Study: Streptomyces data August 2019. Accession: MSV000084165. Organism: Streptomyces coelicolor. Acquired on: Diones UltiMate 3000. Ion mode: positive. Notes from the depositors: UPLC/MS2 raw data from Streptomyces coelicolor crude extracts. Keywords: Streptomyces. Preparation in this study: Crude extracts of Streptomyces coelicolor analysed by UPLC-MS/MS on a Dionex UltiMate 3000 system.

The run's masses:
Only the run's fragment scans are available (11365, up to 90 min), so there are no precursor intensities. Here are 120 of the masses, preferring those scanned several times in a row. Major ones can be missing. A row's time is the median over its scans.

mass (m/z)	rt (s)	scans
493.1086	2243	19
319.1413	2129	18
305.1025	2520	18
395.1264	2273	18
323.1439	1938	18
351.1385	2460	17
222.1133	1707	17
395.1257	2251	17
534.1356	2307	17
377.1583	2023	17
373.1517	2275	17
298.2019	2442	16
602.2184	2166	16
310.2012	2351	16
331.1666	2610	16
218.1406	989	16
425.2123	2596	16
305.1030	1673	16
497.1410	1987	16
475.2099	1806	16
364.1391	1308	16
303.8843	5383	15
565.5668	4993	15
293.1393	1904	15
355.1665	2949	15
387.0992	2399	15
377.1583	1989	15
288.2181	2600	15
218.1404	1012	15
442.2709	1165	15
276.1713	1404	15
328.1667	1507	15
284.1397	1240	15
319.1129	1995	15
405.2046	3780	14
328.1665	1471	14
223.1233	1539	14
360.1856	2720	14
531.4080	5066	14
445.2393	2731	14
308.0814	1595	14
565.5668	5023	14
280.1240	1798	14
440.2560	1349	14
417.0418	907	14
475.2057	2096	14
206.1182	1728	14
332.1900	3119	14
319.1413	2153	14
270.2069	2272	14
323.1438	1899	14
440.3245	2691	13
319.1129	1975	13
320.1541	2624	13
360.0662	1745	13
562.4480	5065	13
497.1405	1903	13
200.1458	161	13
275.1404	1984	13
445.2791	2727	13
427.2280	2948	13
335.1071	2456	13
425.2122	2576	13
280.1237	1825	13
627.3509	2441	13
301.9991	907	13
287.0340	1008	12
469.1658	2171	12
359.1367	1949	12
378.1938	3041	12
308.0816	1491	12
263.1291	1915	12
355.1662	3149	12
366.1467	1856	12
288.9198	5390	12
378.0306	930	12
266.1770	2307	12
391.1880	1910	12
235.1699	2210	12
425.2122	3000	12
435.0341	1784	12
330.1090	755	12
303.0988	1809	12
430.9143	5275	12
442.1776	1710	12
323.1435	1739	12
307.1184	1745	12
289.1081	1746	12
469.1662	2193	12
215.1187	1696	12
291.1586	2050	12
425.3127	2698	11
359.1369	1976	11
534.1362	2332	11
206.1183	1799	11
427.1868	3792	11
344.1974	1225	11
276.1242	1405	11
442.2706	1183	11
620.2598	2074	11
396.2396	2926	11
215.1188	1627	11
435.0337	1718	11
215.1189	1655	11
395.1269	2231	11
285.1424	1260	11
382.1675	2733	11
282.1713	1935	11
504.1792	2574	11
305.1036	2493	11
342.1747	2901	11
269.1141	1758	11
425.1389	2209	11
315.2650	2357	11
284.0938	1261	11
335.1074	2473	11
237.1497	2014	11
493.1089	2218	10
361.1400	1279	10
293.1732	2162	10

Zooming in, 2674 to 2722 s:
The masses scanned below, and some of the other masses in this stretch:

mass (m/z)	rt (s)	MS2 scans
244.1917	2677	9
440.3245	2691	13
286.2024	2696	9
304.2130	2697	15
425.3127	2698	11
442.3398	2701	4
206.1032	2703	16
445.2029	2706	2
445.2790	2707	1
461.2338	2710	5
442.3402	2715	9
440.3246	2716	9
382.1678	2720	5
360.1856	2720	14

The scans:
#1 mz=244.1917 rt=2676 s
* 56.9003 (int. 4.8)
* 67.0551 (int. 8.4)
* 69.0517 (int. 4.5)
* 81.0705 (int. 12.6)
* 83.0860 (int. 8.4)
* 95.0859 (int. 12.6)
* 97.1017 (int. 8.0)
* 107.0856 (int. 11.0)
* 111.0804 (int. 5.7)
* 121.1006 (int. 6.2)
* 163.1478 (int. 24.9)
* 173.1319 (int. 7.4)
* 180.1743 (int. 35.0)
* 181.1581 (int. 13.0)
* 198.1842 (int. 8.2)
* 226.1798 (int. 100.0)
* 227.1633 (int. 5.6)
The ion is C13H26NO3+. Class: Fatty Acyls.
Peak formulas, by exact mass:
  67.0551 C5H7+
  81.0705 C6H9+
  83.0860 C6H11+
  95.0859 C7H11+
  97.1017 C7H13+
  107.0856 C8H11+
  111.0804 C7H11O+
  121.1006 C9H13+
  163.1478 C12H19+
  173.1319 C13H17+
  180.1743 C12H22N+
  181.1581 C12H21O+
  198.1842 C12H24NO+
  226.1798 C13H24NO2+
  227.1633 C13H23O3+

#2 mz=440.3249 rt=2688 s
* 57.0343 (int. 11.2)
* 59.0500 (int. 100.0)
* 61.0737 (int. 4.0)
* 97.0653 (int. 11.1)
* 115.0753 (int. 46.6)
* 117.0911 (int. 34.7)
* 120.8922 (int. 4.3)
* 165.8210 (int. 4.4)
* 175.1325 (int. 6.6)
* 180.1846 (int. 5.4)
Ion C21H46NO8+, likely [M+NH4]+ of C21H42O8; structure open. Class: Organooxygen compounds.
Ranked candidates for C21H42O8 [M+NH4]+:
  CC(O)COC(C)COC(C)COC(C)COC(C)COC(C)COCC1CO1 (in silico): 0.10
  CC(=O)COC(C)COC(C)COC(C)COC(C)COC(C)COC(C)CO (in silico): 0.03
  none of these: 0.87
Peak formulas, by exact mass:
  57.0343 C3H5O+
  59.0500 C3H7O+
  97.0653 C6H9O+
  115.0753 C6H11O2+
  117.0911 C6H13O2+
  175.1325 C9H19O3+

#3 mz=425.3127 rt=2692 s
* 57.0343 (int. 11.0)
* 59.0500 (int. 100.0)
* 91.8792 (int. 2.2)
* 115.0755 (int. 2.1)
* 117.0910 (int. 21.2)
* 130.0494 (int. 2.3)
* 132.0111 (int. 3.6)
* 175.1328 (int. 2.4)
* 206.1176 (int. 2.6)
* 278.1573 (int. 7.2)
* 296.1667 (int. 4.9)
C21H44O8, seen as [M+H]+. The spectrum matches PPG (7), CC(O)COC(C)COC(C)COC(C)COC(C)COC(C)COC(C)CO (MSI level 2). Compound class: Organic oxygen compounds / Organooxygen compounds.
Peak formulas, by exact mass:
  57.0343 C3H5O+
  59.0500 C3H7O+
  115.0755 C6H11O2+
  117.0910 C6H13O2+
  175.1328 C9H19O3+

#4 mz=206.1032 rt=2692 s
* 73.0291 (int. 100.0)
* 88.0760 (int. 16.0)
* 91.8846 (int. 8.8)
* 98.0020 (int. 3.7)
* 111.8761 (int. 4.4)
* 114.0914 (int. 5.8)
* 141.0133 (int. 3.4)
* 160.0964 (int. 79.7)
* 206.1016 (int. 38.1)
Ion C8H16NO5+, likely [M+H]+ of C8H15NO5; structure open. Class: Carboxylic acids and derivatives.
Ranked candidates for C8H15NO5 [M+H]+:
  O=COCCN(CCO)CCOC=O (in silico): 0.12
  none of these: 0.88
Peak formulas, by exact mass:
  73.0291 C3H5O2+
  88.0760 C4H10NO+
  114.0914 C6H12NO+
  160.0964 C7H14NO3+
  206.1016 precursor

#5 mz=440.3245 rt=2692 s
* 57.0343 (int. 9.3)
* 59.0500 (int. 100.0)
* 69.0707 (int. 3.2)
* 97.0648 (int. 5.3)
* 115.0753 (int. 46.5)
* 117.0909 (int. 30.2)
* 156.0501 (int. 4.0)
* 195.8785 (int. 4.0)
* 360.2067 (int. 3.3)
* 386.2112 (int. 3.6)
Ion C21H46NO8+, likely [M+NH4]+ of C21H42O8; structure open. Class: Organooxygen compounds.
Ranked candidates for C21H42O8 [M+NH4]+:
  CC(O)COC(C)COC(C)COC(C)COC(C)COC(C)COCC1CO1 (in silico): 0.10
  CC(=O)COC(C)COC(C)COC(C)COC(C)COC(C)COC(C)CO (in silico): 0.03
  none of these: 0.87
Peak formulas, by exact mass:
  57.0343 C3H5O+
  59.0500 C3H7O+
  97.0648 C6H9O+
  115.0753 C6H11O2+
  117.0909 C6H13O2+
  156.0501 C3H10NO6+

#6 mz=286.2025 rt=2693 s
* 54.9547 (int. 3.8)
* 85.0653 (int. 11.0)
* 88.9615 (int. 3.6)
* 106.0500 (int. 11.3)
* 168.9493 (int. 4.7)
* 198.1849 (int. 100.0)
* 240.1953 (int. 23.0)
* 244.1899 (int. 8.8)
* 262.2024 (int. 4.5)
The ion is C15H28NO4+. Class: Carboxylic acids and derivatives.
Peak formulas, by exact mass:
  85.0653 C5H9O+
  106.0500 C3H8NO3+
  198.1849 C12H24NO+
  240.1953 C14H26NO2+
  244.1899 C13H26NO3+

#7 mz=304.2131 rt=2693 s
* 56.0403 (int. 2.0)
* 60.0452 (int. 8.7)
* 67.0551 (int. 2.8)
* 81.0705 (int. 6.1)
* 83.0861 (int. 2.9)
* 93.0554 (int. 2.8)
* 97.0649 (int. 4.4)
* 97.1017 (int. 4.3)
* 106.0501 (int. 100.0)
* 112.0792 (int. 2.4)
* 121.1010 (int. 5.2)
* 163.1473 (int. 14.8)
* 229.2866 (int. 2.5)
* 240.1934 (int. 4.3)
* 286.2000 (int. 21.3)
Ion C15H30NO5+, likely [M+H]+ of C15H29NO5; structure open.
Peak formulas, by exact mass:
  60.0452 C2H6NO+
  81.0705 C6H9+
  97.0649 C6H9O+
  97.1017 C7H13+
  106.0501 C3H8NO3+
  121.1010 C9H13+
  163.1473 C12H19+
  240.1934 C14H26NO2+
  286.2000 C15H28NO4+

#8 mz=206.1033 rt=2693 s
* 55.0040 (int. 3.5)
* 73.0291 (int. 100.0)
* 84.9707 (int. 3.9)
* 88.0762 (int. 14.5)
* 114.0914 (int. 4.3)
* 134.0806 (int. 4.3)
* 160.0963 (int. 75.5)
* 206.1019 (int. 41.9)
Ion C8H16NO5+, likely [M+H]+ of C8H15NO5; structure open. Class: Carboxylic acids and derivatives.
Ranked candidates for C8H15NO5 [M+H]+:
  O=COCCN(CCO)CCOC=O (in silico): 0.12
  none of these: 0.88
Peak formulas, by exact mass:
  73.0291 C3H5O2+
  88.0762 C4H10NO+
  114.0914 C6H12NO+
  134.0806 C5H12NO3+
  160.0963 C7H14NO3+
  206.1019 precursor

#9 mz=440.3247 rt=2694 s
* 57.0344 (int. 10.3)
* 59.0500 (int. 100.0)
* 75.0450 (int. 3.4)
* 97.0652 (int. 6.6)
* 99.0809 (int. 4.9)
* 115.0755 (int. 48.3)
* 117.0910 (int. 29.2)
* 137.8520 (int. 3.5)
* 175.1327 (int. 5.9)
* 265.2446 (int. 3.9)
Ion C21H46NO8+, likely [M+NH4]+ of C21H42O8; structure open. Class: Organooxygen compounds.
Ranked candidates for C21H42O8 [M+NH4]+:
  CC(O)COC(C)COC(C)COC(C)COC(C)COC(C)COCC1CO1 (in silico): 0.10
  CC(=O)COC(C)COC(C)COC(C)COC(C)COC(C)COC(C)CO (in silico): 0.03
  none of these: 0.87
Peak formulas, by exact mass:
  57.0344 C3H5O+
  59.0500 C3H7O+
  97.0652 C6H9O+
  99.0809 C6H11O+
  115.0755 C6H11O2+
  117.0910 C6H13O2+
  175.1327 C9H19O3+

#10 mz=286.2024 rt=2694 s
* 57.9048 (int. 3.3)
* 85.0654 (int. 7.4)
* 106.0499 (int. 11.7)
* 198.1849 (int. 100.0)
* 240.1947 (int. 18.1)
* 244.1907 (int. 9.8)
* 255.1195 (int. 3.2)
The ion is C15H28NO4+. Class: Carboxylic acids and derivatives.
Peak formulas, by exact mass:
  85.0654 C5H9O+
  106.0499 C3H8NO3+
  198.1849 C12H24NO+
  240.1947 C14H26NO2+
  244.1907 C13H26NO3+

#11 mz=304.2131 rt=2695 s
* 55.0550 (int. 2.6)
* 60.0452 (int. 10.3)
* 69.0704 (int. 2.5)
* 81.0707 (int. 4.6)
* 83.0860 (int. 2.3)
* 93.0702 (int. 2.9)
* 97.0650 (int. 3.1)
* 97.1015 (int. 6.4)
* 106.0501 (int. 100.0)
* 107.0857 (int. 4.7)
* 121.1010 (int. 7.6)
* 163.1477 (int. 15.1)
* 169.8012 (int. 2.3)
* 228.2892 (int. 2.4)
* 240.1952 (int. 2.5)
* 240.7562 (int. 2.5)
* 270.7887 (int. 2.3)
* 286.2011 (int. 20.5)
Ion C15H30NO5+, likely [M+H]+ of C15H29NO5; structure open.
Peak formulas, by exact mass:
  60.0452 C2H6NO+
  81.0707 C6H9+
  97.1015 C7H13+
  106.0501 C3H8NO3+
  107.0857 C8H11+
  121.1010 C9H13+
  163.1477 C12H19+
  286.2011 C15H28NO4+

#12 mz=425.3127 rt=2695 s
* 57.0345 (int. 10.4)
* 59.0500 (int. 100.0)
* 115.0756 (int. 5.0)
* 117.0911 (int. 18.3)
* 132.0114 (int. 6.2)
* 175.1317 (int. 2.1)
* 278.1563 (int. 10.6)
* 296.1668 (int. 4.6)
PPG (7), C21H44O8, [M+H]+, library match (level 2). SMILES CC(O)COC(C)COC(C)COC(C)COC(C)COC(C)COC(C)CO. Compound class: Organic oxygen compounds > Organooxygen compounds.
Peak formulas, by exact mass:
  57.0345 C3H5O+
  59.0500 C3H7O+
  115.0756 C6H11O2+
  117.0911 C6H13O2+
  175.1317 C9H19O3+

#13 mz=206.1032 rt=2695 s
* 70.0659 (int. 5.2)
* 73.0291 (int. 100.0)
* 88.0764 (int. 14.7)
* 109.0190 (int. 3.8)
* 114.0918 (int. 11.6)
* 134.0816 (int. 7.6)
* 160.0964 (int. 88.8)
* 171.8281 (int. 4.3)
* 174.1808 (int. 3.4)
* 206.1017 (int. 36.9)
Ion C8H16NO5+, likely [M+H]+ of C8H15NO5; structure open. Class: Carboxylic acids and derivatives.
Ranked candidates for C8H15NO5 [M+H]+:
  O=COCCN(CCO)CCOC=O (in silico): 0.12
  none of these: 0.88
Peak formulas, by exact mass:
  70.0659 C4H8N+
  73.0291 C3H5O2+
  88.0764 C4H10NO+
  114.0918 C6H12NO+
  134.0816 C5H12NO3+
  160.0964 C7H14NO3+
  206.1017 precursor

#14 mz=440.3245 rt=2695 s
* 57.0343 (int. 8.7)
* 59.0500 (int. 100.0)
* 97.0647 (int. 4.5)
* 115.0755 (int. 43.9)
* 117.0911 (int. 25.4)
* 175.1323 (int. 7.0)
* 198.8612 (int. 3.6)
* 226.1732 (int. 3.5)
Ion C21H46NO8+, likely [M+NH4]+ of C21H42O8; structure open. Class: Organooxygen compounds.
Ranked candidates for C21H42O8 [M+NH4]+:
  CC(O)COC(C)COC(C)COC(C)COC(C)COC(C)COCC1CO1 (in silico): 0.10
  CC(=O)COC(C)COC(C)COC(C)COC(C)COC(C)COC(C)CO (in silico): 0.03
  none of these: 0.87
Peak formulas, by exact mass:
  57.0343 C3H5O+
  59.0500 C3H7O+
  97.0647 C6H9O+
  115.0755 C6H11O2+
  117.0911 C6H13O2+
  175.1323 C9H19O3+

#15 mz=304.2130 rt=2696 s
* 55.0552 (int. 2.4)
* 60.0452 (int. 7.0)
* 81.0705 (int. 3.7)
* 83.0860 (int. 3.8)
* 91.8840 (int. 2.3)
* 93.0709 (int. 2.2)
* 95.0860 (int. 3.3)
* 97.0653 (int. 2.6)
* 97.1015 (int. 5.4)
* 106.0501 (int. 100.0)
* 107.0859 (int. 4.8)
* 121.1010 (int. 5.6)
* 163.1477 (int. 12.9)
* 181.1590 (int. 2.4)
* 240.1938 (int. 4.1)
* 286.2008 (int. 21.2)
Ion C15H30NO5+, likely [M+H]+ of C15H29NO5; structure open.
Peak formulas, by exact mass:
  60.0452 C2H6NO+
  97.1015 C7H13+
  106.0501 C3H8NO3+
  107.0859 C8H11+
  121.1010 C9H13+
  163.1477 C12H19+
  240.1938 C14H26NO2+
  286.2008 C15H28NO4+

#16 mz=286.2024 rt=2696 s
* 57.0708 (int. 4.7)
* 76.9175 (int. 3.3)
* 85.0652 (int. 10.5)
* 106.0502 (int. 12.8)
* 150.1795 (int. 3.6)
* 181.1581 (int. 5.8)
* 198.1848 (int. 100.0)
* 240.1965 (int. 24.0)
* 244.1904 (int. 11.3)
The ion is C15H28NO4+. Class: Carboxylic acids and derivatives.
Peak formulas, by exact mass:
  57.0708 C4H9+
  85.0652 C5H9O+
  106.0502 C3H8NO3+
  181.1581 C12H21O+
  198.1848 C12H24NO+
  240.1965 C14H26NO2+
  244.1904 C13H26NO3+

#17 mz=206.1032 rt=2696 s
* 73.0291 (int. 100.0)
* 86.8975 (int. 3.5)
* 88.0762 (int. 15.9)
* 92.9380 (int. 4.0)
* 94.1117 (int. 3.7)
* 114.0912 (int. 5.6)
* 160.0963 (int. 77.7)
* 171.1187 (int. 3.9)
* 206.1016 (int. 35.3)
Ion C8H16NO5+, likely [M+H]+ of C8H15NO5; structure open. Class: Carboxylic acids and derivatives.
Ranked candidates for C8H15NO5 [M+H]+:
  O=COCCN(CCO)CCOC=O (in silico): 0.12
  none of these: 0.88
Peak formulas, by exact mass:
  73.0291 C3H5O2+
  88.0762 C4H10NO+
  114.0912 C6H12NO+
  160.0963 C7H14NO3+
  206.1016 precursor

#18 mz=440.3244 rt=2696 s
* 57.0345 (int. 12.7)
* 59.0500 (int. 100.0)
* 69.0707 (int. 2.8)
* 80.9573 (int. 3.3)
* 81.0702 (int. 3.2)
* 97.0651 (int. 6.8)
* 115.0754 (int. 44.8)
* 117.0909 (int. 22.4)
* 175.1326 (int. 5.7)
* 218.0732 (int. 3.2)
Ion C21H46NO8+, likely [M+NH4]+ of C21H42O8; structure open. Class: Organooxygen compounds.
Ranked candidates for C21H42O8 [M+NH4]+:
  CC(O)COC(C)COC(C)COC(C)COC(C)COC(C)COCC1CO1 (in silico): 0.10
  CC(=O)COC(C)COC(C)COC(C)COC(C)COC(C)COC(C)CO (in silico): 0.03
  none of these: 0.87
Peak formulas, by exact mass:
  57.0345 C3H5O+
  59.0500 C3H7O+
  97.0651 C6H9O+
  115.0754 C6H11O2+
  117.0909 C6H13O2+
  175.1326 C9H19O3+

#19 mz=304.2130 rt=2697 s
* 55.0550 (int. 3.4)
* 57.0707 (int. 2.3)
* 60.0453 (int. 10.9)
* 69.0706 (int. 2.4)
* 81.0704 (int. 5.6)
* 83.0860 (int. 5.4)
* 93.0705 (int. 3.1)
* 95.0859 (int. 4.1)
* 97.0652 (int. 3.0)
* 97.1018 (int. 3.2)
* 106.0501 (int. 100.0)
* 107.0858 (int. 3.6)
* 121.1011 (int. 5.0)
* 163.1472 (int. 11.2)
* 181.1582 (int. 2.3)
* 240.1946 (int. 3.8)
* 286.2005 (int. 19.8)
Ion C15H30NO5+, likely [M+H]+ of C15H29NO5; structure open.
Peak formulas, by exact mass:
  60.0453 C2H6NO+
  81.0704 C6H9+
  83.0860 C6H11+
  95.0859 C7H11+
  106.0501 C3H8NO3+
  121.1011 C9H13+
  163.1472 C12H19+
  286.2005 C15H28NO4+

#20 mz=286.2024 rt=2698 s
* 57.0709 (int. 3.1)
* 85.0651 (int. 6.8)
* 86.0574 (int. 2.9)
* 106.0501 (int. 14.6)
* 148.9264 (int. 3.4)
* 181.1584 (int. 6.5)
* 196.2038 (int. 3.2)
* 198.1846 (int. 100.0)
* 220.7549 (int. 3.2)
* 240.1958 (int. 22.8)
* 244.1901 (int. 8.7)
The ion is C15H28NO4+. Class: Carboxylic acids and derivatives.
Peak formulas, by exact mass:
  85.0651 C5H9O+
  106.0501 C3H8NO3+
  181.1584 C12H21O+
  198.1846 C12H24NO+
  240.1958 C14H26NO2+
  244.1901 C13H26NO3+

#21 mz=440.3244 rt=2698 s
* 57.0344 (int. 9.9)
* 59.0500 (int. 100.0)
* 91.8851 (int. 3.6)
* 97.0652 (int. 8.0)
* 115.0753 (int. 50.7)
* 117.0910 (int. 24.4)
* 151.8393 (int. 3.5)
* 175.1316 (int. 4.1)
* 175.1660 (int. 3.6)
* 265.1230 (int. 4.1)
Ion C21H46NO8+, likely [M+NH4]+ of C21H42O8; structure open. Class: Organooxygen compounds.
Ranked candidates for C21H42O8 [M+NH4]+:
  CC(O)COC(C)COC(C)COC(C)COC(C)COC(C)COCC1CO1 (in silico): 0.10
  CC(=O)COC(C)COC(C)COC(C)COC(C)COC(C)COC(C)CO (in silico): 0.03
  none of these: 0.87
Peak formulas, by exact mass:
  57.0344 C3H5O+
  59.0500 C3H7O+
  97.0652 C6H9O+
  115.0753 C6H11O2+
  117.0910 C6H13O2+
  175.1316 C9H19O3+

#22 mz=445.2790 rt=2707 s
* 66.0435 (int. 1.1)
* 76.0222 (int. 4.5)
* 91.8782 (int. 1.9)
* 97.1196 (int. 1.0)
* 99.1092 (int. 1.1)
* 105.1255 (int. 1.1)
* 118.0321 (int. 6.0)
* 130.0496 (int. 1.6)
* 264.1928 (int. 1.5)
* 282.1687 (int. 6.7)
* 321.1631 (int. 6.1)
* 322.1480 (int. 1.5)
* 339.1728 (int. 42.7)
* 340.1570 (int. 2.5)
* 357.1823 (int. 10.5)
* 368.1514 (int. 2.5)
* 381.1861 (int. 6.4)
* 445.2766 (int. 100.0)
The ion is C21H42NaO8+. Another ion of the same compound would help confirm this.

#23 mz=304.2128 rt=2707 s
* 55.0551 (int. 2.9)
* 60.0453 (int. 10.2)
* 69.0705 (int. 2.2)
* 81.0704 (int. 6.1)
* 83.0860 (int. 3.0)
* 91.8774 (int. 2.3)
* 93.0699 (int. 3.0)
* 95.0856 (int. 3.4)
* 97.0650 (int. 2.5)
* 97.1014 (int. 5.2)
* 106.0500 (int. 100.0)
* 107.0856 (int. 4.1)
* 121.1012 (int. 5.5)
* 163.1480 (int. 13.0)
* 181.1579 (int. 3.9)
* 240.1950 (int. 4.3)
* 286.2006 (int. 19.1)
Ion C15H30NO5+, likely [M+H]+ of C15H29NO5; structure open.
Peak formulas, by exact mass:
  60.0453 C2H6NO+
  81.0704 C6H9+
  97.1014 C7H13+
  106.0500 C3H8NO3+
  107.0856 C8H11+
  121.1012 C9H13+
  163.1480 C12H19+
  240.1950 C14H26NO2+
  286.2006 C15H28NO4+

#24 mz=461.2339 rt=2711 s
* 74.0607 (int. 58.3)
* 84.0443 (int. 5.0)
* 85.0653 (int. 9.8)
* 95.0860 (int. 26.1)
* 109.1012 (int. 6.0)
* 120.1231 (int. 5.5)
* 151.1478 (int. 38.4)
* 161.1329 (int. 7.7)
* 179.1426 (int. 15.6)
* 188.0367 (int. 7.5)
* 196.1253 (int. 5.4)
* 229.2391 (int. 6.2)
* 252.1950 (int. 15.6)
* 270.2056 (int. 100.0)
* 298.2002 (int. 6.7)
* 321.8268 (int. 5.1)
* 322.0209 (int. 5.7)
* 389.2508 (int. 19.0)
Fragments with one fitting formula: 161.1329 C12H17+, 109.1012 C8H13+, 95.0860 C7H11+, 74.0607 C3H8NO+.

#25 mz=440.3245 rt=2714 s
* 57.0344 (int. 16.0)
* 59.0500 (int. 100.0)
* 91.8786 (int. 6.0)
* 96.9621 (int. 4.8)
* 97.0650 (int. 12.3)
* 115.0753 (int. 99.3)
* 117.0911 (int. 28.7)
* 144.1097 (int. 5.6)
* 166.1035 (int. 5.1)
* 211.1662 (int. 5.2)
Ion C21H46NO8+, likely [M+NH4]+ of C21H42O8; structure open. Class: Organooxygen compounds.
Ranked candidates for C21H42O8 [M+NH4]+:
  CC(O)COC(C)COC(C)COC(C)COC(C)COC(C)COCC1CO1 (in silico): 0.10
  CC(=O)COC(C)COC(C)COC(C)COC(C)COC(C)COC(C)CO (in silico): 0.03
  none of these: 0.87
Peak formulas, by exact mass:
  57.0344 C3H5O+
  59.0500 C3H7O+
  97.0650 C6H9O+
  115.0753 C6H11O2+
  117.0911 C6H13O2+

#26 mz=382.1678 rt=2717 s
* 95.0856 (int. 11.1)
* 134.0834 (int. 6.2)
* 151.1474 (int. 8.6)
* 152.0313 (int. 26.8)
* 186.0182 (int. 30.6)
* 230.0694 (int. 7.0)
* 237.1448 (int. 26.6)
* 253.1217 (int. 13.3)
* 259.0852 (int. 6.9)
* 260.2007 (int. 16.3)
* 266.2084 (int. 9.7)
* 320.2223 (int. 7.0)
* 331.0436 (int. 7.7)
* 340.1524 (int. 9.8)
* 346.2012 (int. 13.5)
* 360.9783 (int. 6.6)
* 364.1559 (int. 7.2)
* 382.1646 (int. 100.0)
Ion C17H29NNaO5S+, likely [M+Na]+ of C17H29NO5S; structure open.

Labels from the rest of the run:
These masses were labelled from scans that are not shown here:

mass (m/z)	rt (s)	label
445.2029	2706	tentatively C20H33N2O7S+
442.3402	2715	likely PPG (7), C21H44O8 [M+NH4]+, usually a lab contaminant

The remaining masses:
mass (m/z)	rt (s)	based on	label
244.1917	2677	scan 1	C13H26NO3+
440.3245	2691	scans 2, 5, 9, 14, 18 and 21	probably C21H42O8 [M+NH4]+
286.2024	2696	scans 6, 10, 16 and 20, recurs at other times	C15H28NO4+ (perhaps background, or a peak's tail)
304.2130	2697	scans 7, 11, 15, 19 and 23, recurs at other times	probably C15H29NO5 [M+H]+ (perhaps background, or a peak's tail)
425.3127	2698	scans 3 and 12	putatively PPG (7), C21H44O8 [M+H]+, usually a lab contaminant
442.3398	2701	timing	probably [M+NH4]+ of the molecule that gives 425.3127 (putatively PPG (7)), usually a lab contaminant
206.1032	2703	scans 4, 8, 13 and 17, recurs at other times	probably C8H15NO5 [M+H]+ (perhaps background, or a peak's tail)
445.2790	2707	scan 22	probably C21H42NaO8+
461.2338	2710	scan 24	no label
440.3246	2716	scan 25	probably C21H42O8 [M+NH4]+
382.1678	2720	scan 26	probably C17H29NO5S [M+Na]+
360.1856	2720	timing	probably [M+H]+ of the molecule that gives 382.1678 (C17H29NO5S)

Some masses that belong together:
- At 2698 s, 2 masses probably come from one molecule, putatively PPG (7) (C21H44O8), usually a lab contaminant: 425.3127 [M+H]+ and 442.3398 [M+NH4]+.
- At 2720 s, 2 masses probably come from one molecule, C17H29NO5S: 382.1678 [M+Na]+ and 360.1856 [M+H]+.